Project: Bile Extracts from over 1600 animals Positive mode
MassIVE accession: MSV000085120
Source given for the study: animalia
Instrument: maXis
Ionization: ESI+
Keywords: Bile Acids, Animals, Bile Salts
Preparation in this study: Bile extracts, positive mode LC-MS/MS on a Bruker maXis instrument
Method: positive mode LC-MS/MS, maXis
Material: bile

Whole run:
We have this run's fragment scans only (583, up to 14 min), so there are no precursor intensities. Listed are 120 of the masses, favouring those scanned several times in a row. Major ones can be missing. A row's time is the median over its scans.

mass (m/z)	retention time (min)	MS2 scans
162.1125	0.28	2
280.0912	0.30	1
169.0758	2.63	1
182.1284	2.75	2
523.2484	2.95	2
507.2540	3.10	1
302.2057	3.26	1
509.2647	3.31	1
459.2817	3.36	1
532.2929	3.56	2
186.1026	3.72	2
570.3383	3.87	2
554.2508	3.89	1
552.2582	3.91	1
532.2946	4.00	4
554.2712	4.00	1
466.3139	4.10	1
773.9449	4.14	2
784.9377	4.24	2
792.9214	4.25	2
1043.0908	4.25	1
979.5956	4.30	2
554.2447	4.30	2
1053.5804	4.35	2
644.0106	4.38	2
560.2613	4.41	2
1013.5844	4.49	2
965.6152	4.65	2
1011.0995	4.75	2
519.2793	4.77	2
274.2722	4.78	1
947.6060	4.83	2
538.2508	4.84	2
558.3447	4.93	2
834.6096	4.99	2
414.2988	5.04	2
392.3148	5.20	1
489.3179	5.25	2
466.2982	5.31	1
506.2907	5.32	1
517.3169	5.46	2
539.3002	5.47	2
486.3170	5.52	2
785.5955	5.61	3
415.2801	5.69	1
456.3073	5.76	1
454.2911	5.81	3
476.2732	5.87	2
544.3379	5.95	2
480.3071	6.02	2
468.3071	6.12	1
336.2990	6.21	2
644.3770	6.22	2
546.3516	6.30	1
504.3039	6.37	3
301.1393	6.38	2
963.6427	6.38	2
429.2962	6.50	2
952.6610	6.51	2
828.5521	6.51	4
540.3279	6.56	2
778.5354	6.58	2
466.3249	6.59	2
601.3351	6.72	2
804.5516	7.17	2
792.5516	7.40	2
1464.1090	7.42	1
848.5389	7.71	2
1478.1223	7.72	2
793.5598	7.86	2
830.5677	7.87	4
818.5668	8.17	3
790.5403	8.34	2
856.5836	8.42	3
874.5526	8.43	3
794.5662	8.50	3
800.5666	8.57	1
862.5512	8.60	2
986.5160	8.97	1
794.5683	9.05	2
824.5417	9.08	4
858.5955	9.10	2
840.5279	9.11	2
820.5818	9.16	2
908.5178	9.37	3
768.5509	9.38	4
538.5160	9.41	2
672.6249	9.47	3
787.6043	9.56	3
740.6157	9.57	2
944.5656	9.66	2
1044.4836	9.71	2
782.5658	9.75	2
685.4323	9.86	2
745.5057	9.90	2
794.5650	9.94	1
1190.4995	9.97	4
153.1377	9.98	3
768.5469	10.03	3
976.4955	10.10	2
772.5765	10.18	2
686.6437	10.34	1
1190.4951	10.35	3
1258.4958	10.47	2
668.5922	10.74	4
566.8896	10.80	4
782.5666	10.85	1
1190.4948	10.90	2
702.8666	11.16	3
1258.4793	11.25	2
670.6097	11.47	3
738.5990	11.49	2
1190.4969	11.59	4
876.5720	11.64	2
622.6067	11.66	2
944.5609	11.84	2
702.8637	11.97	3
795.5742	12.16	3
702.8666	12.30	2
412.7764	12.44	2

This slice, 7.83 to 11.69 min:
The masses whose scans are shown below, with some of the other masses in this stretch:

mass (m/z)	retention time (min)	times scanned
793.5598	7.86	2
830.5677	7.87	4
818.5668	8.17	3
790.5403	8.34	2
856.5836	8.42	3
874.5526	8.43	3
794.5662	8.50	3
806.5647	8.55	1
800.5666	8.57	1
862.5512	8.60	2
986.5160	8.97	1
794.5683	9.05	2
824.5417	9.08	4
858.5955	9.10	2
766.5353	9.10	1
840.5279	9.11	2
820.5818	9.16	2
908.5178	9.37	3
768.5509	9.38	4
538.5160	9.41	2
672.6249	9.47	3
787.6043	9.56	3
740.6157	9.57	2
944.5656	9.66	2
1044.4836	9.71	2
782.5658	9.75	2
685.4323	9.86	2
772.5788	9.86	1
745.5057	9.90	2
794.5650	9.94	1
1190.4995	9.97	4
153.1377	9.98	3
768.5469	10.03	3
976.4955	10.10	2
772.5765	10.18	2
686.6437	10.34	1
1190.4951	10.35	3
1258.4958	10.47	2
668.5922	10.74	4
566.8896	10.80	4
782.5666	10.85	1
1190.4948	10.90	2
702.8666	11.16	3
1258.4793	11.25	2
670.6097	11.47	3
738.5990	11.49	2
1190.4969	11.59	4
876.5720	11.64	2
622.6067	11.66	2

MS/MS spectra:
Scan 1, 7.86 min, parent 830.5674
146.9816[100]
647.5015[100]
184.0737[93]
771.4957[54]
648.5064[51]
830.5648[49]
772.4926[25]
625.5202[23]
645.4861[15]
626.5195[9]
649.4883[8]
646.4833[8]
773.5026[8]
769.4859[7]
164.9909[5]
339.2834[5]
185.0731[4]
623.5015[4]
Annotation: Composition C46H82NNaO8P+; not identified further.
Fragment ions: 830.5648 C46H82NNaO8P+ (precursor); 772.4926 C42H72NNaO8P+ loss of C4H10; 771.4957 C43H73NaO8P+ loss of C3H9N; 164.9909 C2H7NaO5P+; 146.9816 C2H5NaO4P+

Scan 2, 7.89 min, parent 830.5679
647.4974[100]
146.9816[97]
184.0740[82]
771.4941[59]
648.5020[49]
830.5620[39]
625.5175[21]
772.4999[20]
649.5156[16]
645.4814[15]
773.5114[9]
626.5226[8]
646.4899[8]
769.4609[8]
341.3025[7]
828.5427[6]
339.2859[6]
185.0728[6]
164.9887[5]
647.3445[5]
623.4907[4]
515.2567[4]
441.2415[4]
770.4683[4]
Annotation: Ion C46H82NNaO8P+, likely [M+Na]+ of C46H82NO8P; structure open.
Fragment ions: 830.5620 C46H82NNaO8P+ (precursor); 773.5114 C43H75NaO8P+ loss of C3H7N; 771.4941 C43H73NaO8P+ loss of C3H9N; 341.3025 C21H41O3+; 146.9816 C2H5NaO4P+

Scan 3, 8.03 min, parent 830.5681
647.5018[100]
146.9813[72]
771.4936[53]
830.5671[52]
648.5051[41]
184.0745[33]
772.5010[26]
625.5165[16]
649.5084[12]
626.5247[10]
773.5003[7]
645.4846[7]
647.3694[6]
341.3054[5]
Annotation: [M+Na]+ of PC 38:5, C46H82NO8P.
Fragment ions: 830.5671 C46H82NNaO8P+ (precursor); 771.4936 C43H73NaO8P+ loss of C3H9N; 647.3694 C34H57NaO8P+; 341.3054 C21H41O3+; 146.9813 C2H5NaO4P+

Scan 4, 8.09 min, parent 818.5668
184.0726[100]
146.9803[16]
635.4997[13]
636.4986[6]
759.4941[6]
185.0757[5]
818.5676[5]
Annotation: Composition C45H82NNaO8P+; not identified further. Likely class: Glycerophospholipids.
Fragment ions: 818.5676 C45H82NNaO8P+ (precursor); 759.4941 C42H73NaO8P+ loss of C3H9N; 146.9803 C2H5NaO4P+

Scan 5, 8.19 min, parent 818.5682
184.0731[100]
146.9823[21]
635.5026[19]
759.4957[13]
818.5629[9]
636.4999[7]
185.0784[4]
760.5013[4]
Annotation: Composition C45H82NNaO8P+; not identified further.
Fragment ions: 818.5629 C45H82NNaO8P+ (precursor); 759.4957 C42H73NaO8P+ loss of C3H9N

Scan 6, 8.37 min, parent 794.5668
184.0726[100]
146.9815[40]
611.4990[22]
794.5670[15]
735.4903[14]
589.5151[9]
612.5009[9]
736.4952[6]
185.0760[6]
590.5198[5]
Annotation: Ion C45H81NO8P+, likely [M+H]+ of C45H80NO8P; structure open. Likely class: Glycerophospholipids. This scan alone may not settle the call.
Fragment ions: 735.4903 C42H72O8P+ loss of C3H9N; 184.0726 C5H15NO4P+

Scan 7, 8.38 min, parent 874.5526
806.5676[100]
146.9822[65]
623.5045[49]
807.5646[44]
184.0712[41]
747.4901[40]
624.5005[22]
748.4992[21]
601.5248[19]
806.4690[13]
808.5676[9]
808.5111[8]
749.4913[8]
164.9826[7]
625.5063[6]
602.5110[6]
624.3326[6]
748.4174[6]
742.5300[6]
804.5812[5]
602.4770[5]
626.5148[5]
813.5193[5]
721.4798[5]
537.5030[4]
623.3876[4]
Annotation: Tentative composition C47H82NNaO10P+. Another ion of the same compound would help confirm this.
Fragment ions: 748.4174 C38H64NNaO10P+; 146.9822 C2H5NaO4P+

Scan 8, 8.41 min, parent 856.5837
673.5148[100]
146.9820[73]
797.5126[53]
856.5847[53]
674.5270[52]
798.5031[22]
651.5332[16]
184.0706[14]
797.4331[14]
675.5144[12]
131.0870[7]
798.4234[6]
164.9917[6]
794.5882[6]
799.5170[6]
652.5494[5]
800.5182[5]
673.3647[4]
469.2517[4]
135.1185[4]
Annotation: A weak lead: PC 40:6, C48H84NO8P, [M+Na]+.
Fragment ions: 856.5847 C48H84NNaO8P+ (precursor); 800.5182 C44H76NNaO8P+ loss of C4H8; 798.5031 C44H74NNaO8P+ loss of C4H10; 797.5126 C45H75NaO8P+ loss of C3H9N; 164.9917 C2H7NaO5P+; 146.9820 C2H5NaO4P+; 135.1185 C10H15+; 131.0870 C10H11+

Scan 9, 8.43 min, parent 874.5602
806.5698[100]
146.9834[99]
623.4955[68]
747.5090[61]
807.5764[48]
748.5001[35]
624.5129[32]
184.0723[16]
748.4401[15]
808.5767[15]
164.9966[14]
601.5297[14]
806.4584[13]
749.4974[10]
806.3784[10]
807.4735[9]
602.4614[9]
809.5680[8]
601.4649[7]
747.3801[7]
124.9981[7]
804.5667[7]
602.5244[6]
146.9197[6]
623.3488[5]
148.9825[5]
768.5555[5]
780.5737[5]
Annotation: Tentative composition C47H82NNaO10P+. Another ion of the same compound would help confirm this.
Fragment ions: 809.5680 C46H82O9P+ loss of CNNaO

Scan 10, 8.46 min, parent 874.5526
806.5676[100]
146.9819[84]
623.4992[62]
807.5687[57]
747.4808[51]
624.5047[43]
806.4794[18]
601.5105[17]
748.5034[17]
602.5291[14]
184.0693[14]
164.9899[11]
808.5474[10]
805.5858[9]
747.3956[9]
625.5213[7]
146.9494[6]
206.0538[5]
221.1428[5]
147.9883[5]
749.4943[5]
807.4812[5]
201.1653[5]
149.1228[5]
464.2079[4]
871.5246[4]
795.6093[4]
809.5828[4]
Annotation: Tentative composition C47H82NNaO10P+. Another ion of the same compound would help confirm this.
Fragment ions: 206.0538 C5H14NNaO4P+; 201.1653 C15H21+; 147.9883 C3H2NO6+; 146.9819 C2H5NaO4P+; 146.9494 C3O5P+

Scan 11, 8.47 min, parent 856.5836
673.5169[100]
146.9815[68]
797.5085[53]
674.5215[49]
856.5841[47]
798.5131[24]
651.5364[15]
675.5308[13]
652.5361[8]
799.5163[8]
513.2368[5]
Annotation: Ion C48H84NNaO8P+, likely [M+Na]+ of C48H84NO8P; structure open.
Fragment ions: 856.5841 C48H84NNaO8P+ (precursor); 797.5085 C45H75NaO8P+ loss of C3H9N; 513.2368 C27H39NaO6P+; 146.9815 C2H5NaO4P+

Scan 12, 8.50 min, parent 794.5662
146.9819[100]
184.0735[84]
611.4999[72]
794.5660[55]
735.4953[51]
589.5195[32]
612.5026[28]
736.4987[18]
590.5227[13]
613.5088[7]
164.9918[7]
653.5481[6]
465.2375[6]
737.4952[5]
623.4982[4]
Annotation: Composition C45H81NO8P+; not identified further. This scan alone may not settle the call.
Fragment ions: 794.5660 C45H81NO8P+ (precursor); 735.4953 C42H72O8P+ loss of C3H9N; 589.5195 C38H69O4+; 465.2375 C25H38O6P+

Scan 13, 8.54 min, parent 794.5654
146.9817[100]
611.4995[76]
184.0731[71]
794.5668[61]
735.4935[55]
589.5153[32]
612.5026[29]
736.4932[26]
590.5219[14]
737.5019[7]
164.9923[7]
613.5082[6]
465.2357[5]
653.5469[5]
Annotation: Composition C45H81NO8P+; not identified further. This scan alone may not settle the call.
Fragment ions: 794.5668 C45H81NO8P+ (precursor); 736.4932 C41H71NO8P+ loss of C4H10; 735.4935 C42H72O8P+ loss of C3H9N; 590.5219 C34H73NO4P+; 184.0731 C5H15NO4P+

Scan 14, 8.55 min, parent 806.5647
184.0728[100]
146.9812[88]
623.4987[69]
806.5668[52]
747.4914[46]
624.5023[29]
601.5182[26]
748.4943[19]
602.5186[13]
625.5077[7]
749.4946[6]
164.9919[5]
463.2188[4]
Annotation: Tentative composition C44H82NNaO8P+. Likely class: Glycerophospholipids.
Fragment ions: 806.5668 C44H82NNaO8P+ (precursor); 747.4914 C41H73NaO8P+ loss of C3H9N; 463.2188 C23H37NaO6P+; 164.9919 C2H7NaO5P+; 146.9812 C2H5NaO4P+

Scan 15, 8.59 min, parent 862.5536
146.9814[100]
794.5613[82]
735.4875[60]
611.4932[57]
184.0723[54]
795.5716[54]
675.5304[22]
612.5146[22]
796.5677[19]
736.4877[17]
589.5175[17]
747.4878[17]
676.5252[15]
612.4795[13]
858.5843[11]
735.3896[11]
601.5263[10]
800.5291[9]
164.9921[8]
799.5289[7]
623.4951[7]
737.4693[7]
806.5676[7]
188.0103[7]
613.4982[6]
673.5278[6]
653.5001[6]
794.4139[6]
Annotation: Tentative composition C46H82NNaO10P+. Another ion of the same compound would help confirm this.
Fragment ions: 164.9921 C2H7NaO5P+; 146.9814 C2H5NaO4P+

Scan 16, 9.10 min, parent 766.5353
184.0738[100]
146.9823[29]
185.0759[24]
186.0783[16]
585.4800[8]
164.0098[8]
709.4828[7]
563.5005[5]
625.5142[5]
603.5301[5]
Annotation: Ion C43H77NO8P+, likely [M+H]+ of C43H76NO8P; structure open.
Fragment ions: 709.4828 C40H70O8P+ loss of C3H7N; 164.0098 C4H7NO4P+; 146.9823 C4H4O4P+

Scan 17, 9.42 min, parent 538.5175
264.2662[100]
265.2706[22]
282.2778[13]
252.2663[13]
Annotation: Fragments are those of a ceramide. Mass fits Cer 18:1;O2/16:0, C34H67NO3, as [M+H]+.
Fragment ions: 282.2778 C18H36NO+; 264.2662 C18H34N+; 252.2663 C17H34N+

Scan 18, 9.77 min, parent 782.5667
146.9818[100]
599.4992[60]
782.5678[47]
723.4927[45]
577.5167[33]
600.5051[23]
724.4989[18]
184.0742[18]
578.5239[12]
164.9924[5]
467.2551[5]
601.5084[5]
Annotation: Composition C42H82NNaO8P+; not identified further. Likely class: Glycerophospholipids.
Fragment ions: 782.5678 C42H82NNaO8P+ (precursor); 723.4927 C39H73NaO8P+ loss of C3H9N; 467.2551 C23H41NaO6P+; 164.9924 C2H7NaO5P+; 146.9818 C2H5NaO4P+

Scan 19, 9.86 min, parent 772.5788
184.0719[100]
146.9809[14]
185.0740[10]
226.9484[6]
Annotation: Ion C43H83NO8P+, likely [M+H]+ of C43H82NO8P; structure open. Likely class: Glycerophospholipids.
Fragment ions: 184.0719 C5H15NO4P+

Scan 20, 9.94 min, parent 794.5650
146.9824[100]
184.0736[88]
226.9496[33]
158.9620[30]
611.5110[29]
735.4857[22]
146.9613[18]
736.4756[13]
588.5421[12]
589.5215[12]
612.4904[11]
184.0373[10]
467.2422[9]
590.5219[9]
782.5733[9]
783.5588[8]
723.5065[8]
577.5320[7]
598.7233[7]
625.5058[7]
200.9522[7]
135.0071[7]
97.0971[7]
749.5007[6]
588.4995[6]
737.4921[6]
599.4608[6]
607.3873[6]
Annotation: Appears at about the same time as scan 19, and the two masses fit one molecule, C43H82NO8P, as [M+H]+ there and [M+Na]+ here. The ion is then C43H82NNaO8P+.
Fragment ions: 749.5007 C41H75NaO8P+ loss of C2H7N; 735.4857 C40H73NaO8P+ loss of C3H9N

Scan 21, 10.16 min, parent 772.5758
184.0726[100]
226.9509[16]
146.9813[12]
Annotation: Ion C43H83NO8P+, likely [M+H]+ of C43H82NO8P; structure open.
Fragment ions: 184.0726 C5H15NO4P+

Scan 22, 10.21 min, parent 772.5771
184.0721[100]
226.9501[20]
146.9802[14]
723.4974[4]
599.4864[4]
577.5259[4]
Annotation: Ion C43H83NO8P+, likely [M+H]+ of C43H82NO8P; structure open.
Fragment ions: 577.5259 C34H74O4P+; 184.0721 C5H15NO4P+

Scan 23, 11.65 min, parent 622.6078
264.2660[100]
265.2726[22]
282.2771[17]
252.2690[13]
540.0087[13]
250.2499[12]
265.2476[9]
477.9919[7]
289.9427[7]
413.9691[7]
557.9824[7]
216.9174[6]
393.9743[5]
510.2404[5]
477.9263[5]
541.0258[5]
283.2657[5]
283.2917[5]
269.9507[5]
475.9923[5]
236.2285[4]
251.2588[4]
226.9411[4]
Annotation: Lipid: Cer 18:1;O2/22:0 (C40H79NO3, [M+H]+). Double-bond positions are not determined.
Fragment ions: 283.2657 C18H35O2+; 282.2771 C18H36NO+; 264.2660 C18H34N+; 252.2690 C17H34N+; 250.2499 C17H32N+

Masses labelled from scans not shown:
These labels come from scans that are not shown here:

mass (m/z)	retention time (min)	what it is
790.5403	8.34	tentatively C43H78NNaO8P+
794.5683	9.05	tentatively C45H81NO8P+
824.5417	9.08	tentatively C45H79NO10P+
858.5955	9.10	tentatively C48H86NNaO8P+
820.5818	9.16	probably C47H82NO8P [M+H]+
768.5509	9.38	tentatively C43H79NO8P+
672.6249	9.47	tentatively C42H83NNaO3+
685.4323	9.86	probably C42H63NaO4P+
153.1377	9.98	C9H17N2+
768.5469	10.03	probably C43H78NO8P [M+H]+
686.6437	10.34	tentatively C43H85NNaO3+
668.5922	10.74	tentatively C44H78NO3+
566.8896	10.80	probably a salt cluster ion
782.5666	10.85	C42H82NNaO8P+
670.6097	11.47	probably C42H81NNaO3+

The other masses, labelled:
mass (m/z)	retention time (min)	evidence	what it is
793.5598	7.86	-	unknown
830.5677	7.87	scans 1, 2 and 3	PC 38:5, C46H82NO8P [M+Na]+
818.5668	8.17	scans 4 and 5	C45H82NNaO8P+
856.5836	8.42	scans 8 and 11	tentatively PC 40:6, C48H84NO8P [M+Na]+
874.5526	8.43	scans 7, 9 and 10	tentatively C47H82NNaO10P+
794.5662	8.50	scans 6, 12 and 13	probably C45H80NO8P [M+H]+
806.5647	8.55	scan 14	tentatively C44H82NNaO8P+
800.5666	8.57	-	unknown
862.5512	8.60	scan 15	tentatively C46H82NNaO10P+
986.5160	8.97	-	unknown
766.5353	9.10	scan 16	probably C43H76NO8P [M+H]+
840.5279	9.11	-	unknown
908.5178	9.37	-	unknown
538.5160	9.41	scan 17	Cer 18:1;O2/16:0, C34H67NO3 [M+H]+
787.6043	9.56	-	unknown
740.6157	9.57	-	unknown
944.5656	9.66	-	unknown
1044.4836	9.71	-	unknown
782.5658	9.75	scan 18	C42H82NNaO8P+
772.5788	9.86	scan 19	probably C43H82NO8P [M+H]+
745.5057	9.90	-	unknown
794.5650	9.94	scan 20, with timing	probably [M+Na]+ of the molecule that gives 772.5788 (C43H82NO8P)
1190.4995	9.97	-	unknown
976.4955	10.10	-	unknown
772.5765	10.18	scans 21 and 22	probably C43H82NO8P [M+H]+
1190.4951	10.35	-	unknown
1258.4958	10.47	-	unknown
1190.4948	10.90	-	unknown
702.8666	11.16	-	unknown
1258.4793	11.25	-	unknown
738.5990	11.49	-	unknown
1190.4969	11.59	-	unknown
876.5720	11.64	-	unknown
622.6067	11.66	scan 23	Cer 18:1;O2/22:0, C40H79NO3 [M+H]+

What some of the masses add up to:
- At 9.86 min, 2 masses probably come from one molecule, C43H82NO8P: 772.5788 [M+H]+ and 794.5650 [M+Na]+.